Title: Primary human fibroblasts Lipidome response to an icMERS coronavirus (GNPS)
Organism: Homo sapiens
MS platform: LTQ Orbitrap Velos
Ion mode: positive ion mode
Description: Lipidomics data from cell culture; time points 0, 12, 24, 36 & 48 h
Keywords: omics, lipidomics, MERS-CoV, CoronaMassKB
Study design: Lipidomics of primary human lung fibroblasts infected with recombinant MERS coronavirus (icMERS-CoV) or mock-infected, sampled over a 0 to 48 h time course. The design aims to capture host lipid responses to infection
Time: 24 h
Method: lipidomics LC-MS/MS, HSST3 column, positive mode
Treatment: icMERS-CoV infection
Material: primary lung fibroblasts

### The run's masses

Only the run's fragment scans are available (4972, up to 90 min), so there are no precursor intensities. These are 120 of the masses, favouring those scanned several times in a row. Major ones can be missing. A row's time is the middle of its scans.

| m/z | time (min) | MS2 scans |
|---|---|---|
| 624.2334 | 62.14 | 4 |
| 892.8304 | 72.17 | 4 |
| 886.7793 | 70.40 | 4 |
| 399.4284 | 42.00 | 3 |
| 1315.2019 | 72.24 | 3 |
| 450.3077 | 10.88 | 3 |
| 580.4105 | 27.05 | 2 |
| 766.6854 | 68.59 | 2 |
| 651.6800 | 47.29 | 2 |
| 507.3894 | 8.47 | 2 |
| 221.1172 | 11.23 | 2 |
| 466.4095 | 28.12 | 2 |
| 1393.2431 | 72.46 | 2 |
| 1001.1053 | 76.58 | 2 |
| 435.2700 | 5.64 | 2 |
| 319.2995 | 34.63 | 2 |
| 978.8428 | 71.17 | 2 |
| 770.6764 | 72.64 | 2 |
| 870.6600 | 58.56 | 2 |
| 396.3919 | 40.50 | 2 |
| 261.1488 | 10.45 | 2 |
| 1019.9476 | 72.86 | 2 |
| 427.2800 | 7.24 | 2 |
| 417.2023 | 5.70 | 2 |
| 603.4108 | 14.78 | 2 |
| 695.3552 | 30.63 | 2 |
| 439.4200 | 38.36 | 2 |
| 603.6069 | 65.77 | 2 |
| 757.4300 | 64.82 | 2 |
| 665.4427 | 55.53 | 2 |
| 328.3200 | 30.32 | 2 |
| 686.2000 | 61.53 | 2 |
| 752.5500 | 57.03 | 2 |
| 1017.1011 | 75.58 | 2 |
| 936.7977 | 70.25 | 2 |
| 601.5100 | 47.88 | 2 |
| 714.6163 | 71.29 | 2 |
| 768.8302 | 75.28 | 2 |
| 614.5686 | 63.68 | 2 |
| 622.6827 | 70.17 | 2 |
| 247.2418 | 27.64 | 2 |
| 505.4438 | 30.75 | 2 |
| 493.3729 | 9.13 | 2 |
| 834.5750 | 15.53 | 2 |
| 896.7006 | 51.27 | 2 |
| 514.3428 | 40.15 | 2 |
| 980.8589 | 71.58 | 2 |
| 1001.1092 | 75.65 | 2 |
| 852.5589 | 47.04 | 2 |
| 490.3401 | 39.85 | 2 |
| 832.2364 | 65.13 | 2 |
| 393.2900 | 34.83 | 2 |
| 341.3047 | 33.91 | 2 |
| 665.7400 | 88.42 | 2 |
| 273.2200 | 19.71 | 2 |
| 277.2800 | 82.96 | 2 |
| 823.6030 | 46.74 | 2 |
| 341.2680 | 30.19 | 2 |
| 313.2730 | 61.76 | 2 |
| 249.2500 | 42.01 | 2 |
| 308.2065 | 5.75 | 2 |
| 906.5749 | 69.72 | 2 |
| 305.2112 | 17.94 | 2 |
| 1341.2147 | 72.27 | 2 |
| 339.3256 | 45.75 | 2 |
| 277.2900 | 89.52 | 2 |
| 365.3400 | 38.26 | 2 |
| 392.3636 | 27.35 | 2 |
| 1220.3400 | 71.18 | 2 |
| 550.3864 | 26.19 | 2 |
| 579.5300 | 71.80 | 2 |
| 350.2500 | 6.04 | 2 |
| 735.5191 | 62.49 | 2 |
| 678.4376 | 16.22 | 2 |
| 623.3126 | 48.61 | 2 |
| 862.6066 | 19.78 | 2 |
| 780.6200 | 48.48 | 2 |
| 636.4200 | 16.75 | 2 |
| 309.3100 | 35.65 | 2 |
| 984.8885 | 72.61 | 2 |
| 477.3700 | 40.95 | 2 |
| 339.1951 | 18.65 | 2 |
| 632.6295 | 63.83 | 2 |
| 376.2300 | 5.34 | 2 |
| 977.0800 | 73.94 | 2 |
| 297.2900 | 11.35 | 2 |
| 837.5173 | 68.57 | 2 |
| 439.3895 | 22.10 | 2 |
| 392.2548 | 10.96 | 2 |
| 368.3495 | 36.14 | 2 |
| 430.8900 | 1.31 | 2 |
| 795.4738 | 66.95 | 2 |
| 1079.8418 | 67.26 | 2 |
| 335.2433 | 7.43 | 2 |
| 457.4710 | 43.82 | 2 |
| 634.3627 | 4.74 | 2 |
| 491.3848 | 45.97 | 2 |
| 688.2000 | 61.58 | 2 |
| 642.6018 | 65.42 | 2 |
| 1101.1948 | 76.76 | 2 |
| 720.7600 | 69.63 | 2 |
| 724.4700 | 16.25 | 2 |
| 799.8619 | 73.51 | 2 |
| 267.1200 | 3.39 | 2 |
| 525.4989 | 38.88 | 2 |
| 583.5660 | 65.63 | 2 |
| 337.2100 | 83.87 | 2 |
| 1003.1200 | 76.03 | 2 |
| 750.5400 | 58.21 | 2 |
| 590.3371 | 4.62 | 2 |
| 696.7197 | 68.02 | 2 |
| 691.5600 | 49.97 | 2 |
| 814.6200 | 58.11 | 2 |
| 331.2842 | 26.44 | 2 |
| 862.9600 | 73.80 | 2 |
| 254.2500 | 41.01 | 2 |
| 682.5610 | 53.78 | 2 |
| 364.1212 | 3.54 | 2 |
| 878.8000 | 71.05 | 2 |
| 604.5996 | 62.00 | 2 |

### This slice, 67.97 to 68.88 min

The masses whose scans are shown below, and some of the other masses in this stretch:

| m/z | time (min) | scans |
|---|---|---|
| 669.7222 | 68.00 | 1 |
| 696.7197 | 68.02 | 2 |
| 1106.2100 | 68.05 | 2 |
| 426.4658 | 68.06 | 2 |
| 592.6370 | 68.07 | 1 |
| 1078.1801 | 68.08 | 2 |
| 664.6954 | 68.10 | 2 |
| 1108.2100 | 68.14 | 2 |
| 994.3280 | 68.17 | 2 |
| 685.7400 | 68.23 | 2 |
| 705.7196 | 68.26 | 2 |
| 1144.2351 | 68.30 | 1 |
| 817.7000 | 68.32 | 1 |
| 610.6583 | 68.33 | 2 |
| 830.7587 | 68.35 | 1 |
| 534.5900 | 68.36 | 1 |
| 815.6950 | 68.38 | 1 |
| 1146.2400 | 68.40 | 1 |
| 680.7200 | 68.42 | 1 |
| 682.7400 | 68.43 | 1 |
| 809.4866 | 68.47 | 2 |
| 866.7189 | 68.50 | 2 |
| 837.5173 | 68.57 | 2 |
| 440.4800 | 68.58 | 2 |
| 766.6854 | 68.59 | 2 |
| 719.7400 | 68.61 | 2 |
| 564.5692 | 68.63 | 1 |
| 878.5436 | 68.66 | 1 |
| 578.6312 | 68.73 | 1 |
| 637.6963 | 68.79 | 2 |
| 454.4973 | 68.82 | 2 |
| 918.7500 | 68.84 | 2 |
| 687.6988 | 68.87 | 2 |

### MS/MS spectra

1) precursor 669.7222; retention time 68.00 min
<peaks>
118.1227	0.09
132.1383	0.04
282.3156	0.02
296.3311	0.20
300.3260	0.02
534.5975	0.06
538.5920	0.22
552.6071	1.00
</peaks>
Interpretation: Reads as inorganic or metal-containing ion. This scan alone may not settle the call.

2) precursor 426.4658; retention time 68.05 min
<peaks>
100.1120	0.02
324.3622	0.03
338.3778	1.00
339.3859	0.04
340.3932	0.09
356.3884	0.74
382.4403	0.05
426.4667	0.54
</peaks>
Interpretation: Ion formula C28H60NO+; adduct and structure open. Likely class: Organonitrogen compounds.
Assigned peaks: m/z 338.3778 C23H48N+ (C5H12O lost) | m/z 340.3932 C23H50N+ (C5H10O lost) | m/z 356.3884 C23H50NO+ (C5H10 lost) | m/z 382.4403 C26H56N+ (C2H4O lost) | m/z 426.4667 C28H60NO+ precursor

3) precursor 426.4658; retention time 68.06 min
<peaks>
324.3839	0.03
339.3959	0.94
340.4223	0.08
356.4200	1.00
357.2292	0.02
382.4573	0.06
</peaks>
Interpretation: Ion formula C28H60NO+; adduct and structure open. This scan alone may not settle the call.

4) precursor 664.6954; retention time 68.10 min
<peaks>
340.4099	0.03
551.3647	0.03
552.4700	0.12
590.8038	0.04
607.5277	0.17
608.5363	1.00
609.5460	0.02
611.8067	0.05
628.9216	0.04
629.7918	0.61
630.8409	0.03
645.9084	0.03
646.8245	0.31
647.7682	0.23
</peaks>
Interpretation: Ion formula C44H90NO2+; adduct and structure open. This scan alone may not settle the call. Much of the strong signal is not assigned to this ion.

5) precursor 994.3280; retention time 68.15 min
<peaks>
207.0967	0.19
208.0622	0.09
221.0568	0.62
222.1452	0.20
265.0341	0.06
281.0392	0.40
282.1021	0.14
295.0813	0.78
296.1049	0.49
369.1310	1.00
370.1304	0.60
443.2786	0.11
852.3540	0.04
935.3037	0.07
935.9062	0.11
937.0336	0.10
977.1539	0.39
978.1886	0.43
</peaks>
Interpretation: Reads as siloxane background ion. This scan alone may not settle the call.

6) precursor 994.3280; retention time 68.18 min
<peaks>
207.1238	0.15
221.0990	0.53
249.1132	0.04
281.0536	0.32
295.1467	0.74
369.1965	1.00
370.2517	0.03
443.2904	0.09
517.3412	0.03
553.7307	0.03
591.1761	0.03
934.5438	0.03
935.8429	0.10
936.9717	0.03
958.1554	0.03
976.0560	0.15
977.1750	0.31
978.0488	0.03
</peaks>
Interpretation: Reads as siloxane background ion. This scan alone may not settle the call.

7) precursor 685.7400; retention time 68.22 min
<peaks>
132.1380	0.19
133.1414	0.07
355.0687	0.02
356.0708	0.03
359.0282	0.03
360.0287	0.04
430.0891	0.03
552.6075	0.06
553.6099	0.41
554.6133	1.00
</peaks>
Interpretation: Reads as inorganic or metal-containing ion. This scan alone may not settle the call.

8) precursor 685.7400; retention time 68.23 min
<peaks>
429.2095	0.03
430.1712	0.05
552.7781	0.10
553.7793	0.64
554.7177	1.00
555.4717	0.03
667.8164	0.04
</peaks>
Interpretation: Reads as inorganic or metal-containing ion. This scan alone may not settle the call.

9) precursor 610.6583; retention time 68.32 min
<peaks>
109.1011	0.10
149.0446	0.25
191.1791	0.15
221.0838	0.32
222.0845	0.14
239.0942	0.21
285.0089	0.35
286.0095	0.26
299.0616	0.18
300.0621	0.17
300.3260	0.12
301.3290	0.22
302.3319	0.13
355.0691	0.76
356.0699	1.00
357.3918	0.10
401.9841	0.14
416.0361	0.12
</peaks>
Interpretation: Reads as siloxane background ion. This scan alone may not settle the call.

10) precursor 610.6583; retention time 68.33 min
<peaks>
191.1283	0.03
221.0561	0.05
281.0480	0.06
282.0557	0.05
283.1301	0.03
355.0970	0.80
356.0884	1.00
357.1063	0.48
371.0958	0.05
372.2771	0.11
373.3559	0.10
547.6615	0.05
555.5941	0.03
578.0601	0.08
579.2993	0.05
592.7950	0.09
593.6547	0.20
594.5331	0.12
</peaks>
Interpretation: Reads as siloxane background ion. This scan alone may not settle the call.

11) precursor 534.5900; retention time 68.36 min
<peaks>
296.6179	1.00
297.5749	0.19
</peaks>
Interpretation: Tentative composition C37H76N+. This scan alone may not settle the call.

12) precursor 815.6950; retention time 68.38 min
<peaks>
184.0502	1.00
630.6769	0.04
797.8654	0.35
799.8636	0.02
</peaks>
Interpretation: Ion C47H96N2O6P+, likely [M+H]+ of C47H95N2O6P; structure open. This scan alone may not settle the call.

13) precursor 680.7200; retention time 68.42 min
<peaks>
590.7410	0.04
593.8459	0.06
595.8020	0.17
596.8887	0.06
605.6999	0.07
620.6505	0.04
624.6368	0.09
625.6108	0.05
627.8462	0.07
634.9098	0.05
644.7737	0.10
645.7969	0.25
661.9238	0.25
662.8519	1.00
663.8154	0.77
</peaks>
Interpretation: Reads as inorganic or metal-containing ion.

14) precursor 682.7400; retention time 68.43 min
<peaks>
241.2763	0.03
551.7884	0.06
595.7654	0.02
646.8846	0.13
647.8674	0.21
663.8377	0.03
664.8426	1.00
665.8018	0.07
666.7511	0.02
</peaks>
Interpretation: Reads as inorganic or metal-containing ion. This scan alone may not settle the call.

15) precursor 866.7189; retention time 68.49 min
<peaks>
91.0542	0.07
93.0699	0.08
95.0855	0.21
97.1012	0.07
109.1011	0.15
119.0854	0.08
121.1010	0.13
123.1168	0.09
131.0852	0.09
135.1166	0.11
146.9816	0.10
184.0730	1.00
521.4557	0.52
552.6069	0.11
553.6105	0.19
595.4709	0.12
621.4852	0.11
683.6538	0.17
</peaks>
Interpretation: triacylglycerol; TG 52:7; C55H92O6; [M+NH4]+.
Assigned peaks: m/z 91.0542 C7H7+ | m/z 93.0699 C7H9+ | m/z 95.0855 C7H11+ | m/z 97.1012 C7H13+ | m/z 109.1011 C8H13+ | m/z 119.0854 C9H11+ | m/z 121.1010 C9H13+ | m/z 123.1168 C9H15+ | m/z 131.0852 C10H11+ | m/z 135.1166 C10H15+ | m/z 521.4557 C33H61O4+ | m/z 552.6069 C37H78NO+ | m/z 595.4709 C39H63O4+ | m/z 621.4852 C41H65O4+

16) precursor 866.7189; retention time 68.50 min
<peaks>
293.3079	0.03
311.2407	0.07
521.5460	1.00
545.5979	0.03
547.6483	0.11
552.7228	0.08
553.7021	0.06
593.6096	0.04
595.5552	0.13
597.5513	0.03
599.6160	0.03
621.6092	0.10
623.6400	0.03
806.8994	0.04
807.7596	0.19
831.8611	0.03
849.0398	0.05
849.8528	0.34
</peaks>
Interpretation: Tentative composition C55H96NO6+.

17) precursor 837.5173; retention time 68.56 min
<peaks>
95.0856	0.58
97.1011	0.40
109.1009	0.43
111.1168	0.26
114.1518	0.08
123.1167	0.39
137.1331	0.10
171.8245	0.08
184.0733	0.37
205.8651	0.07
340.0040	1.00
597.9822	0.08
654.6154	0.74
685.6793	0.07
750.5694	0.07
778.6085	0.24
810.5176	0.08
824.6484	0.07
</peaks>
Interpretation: Fragments with one fitting formula: 137.1331 C10H17+, 111.1168 C8H15+, 97.1011 C7H13+, 95.0856 C7H11+. No formula scored well. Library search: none.

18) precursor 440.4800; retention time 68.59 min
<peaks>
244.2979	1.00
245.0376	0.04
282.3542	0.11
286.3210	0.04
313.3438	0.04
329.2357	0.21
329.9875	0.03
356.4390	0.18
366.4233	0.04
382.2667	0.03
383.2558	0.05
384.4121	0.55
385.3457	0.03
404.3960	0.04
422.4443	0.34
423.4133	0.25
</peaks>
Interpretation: Ion formula C29H62NO+; adduct and structure open. This scan alone may not settle the call.

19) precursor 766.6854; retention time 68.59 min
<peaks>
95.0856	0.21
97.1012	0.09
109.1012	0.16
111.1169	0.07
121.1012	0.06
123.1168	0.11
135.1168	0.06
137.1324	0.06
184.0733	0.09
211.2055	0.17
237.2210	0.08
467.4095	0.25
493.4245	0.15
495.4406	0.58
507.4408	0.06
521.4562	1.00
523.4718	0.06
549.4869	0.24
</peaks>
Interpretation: Ion C47H92NO6+, likely [M+NH4]+ of C47H88O6; structure open. Likely class: Glycerolipids.
Assigned peaks: m/z 95.0856 C7H11+ | m/z 97.1012 C7H13+ | m/z 109.1012 C8H13+ | m/z 111.1169 C8H15+ | m/z 121.1012 C9H13+ | m/z 123.1168 C9H15+ | m/z 135.1168 C10H15+ | m/z 137.1324 C10H17+ | m/z 211.2055 C14H27O+ | m/z 237.2210 C16H29O+ | m/z 467.4095 C29H55O4+ | m/z 493.4245 C31H57O4+ | m/z 495.4406 C31H59O4+ | m/z 507.4408 C32H59O4+ | m/z 521.4562 C33H61O4+ | m/z 523.4718 C33H63O4+ | m/z 549.4869 C35H65O4+

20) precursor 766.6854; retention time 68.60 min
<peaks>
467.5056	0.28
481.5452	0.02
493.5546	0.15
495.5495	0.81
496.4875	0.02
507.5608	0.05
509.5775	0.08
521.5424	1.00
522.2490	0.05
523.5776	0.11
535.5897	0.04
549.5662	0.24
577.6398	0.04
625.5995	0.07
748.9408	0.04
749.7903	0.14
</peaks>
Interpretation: Ion formula C47H92NO6+; adduct and structure open. This scan alone may not settle the call.

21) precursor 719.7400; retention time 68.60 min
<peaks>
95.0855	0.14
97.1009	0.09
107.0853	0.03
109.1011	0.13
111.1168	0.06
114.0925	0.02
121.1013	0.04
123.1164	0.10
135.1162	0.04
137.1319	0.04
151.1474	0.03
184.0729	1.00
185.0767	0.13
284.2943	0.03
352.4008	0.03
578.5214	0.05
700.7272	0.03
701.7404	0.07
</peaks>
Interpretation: Fragments with one fitting formula: 111.1168 C8H15+, 97.1009 C7H13+. No formula scored well. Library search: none.

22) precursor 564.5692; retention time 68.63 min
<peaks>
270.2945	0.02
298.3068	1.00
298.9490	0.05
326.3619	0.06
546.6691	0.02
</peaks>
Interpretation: Tentative composition C37H74NO2+. This scan alone may not settle the call. Much of the strong signal is not assigned to this ion.

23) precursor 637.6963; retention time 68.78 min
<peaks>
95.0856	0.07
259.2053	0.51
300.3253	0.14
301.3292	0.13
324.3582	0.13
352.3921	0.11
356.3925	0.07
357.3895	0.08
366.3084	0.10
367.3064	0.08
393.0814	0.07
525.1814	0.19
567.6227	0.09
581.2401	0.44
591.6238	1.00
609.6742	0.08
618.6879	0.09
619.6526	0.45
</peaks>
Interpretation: Fragments with one fitting formula: 95.0856 C7H11+. No formula scored well. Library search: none.

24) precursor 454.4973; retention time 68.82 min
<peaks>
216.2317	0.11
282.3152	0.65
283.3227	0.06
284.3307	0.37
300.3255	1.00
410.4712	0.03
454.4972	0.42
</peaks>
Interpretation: Ion C30H64NO+, likely [M]+ of C30H64NO; structure open.
Assigned peaks: m/z 216.2317 C13H30NO+ | m/z 282.3152 C19H40N+ | m/z 284.3307 C19H42N+ | m/z 300.3255 C19H42NO+ | m/z 454.4972 C30H64NO+ precursor

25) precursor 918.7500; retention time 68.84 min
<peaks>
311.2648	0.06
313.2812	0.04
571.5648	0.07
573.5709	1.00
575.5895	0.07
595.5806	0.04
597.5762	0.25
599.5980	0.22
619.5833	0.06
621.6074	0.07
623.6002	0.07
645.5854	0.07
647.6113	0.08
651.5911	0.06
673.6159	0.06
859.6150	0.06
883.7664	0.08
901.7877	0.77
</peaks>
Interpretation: Tentative composition C59H100NO6+.

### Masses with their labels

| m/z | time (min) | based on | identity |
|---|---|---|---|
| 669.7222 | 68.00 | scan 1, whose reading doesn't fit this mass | no label |
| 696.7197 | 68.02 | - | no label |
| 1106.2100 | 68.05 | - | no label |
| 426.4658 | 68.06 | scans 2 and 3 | C28H60NO+ |
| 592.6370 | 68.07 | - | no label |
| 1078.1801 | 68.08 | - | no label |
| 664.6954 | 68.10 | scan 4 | probably C44H90NO2+ (the spectrum may be mixed) |
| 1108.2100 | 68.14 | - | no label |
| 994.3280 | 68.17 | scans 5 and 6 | probably a siloxane background ion |
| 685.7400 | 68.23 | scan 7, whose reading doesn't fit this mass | no label |
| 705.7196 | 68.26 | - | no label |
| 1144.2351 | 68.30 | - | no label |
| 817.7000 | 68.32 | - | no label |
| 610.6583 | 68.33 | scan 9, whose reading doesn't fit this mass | no label |
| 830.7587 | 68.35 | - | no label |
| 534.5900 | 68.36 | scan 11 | tentatively C37H76N+ |
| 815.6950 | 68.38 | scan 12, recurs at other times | probably C47H95N2O6P [M+H]+ (perhaps background, or a peak's tail) |
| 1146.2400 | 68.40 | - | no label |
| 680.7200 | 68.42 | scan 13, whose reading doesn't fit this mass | no label |
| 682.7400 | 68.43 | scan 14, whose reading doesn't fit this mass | no label |
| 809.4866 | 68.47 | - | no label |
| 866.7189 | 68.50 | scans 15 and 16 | TG 52:7, C55H92O6 [M+NH4]+ |
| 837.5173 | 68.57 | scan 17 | no label |
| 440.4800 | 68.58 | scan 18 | probably C29H62NO+ |
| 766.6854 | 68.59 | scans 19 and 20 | probably C47H88O6 [M+NH4]+ |
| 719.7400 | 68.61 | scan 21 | no label |
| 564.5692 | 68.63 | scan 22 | tentatively C37H74NO2+ (the spectrum may be mixed) |
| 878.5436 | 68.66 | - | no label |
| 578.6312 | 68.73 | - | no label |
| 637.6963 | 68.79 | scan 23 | no label |
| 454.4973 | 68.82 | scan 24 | probably C30H64NO [M]+ |
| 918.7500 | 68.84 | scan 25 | tentatively C59H100NO6+ |
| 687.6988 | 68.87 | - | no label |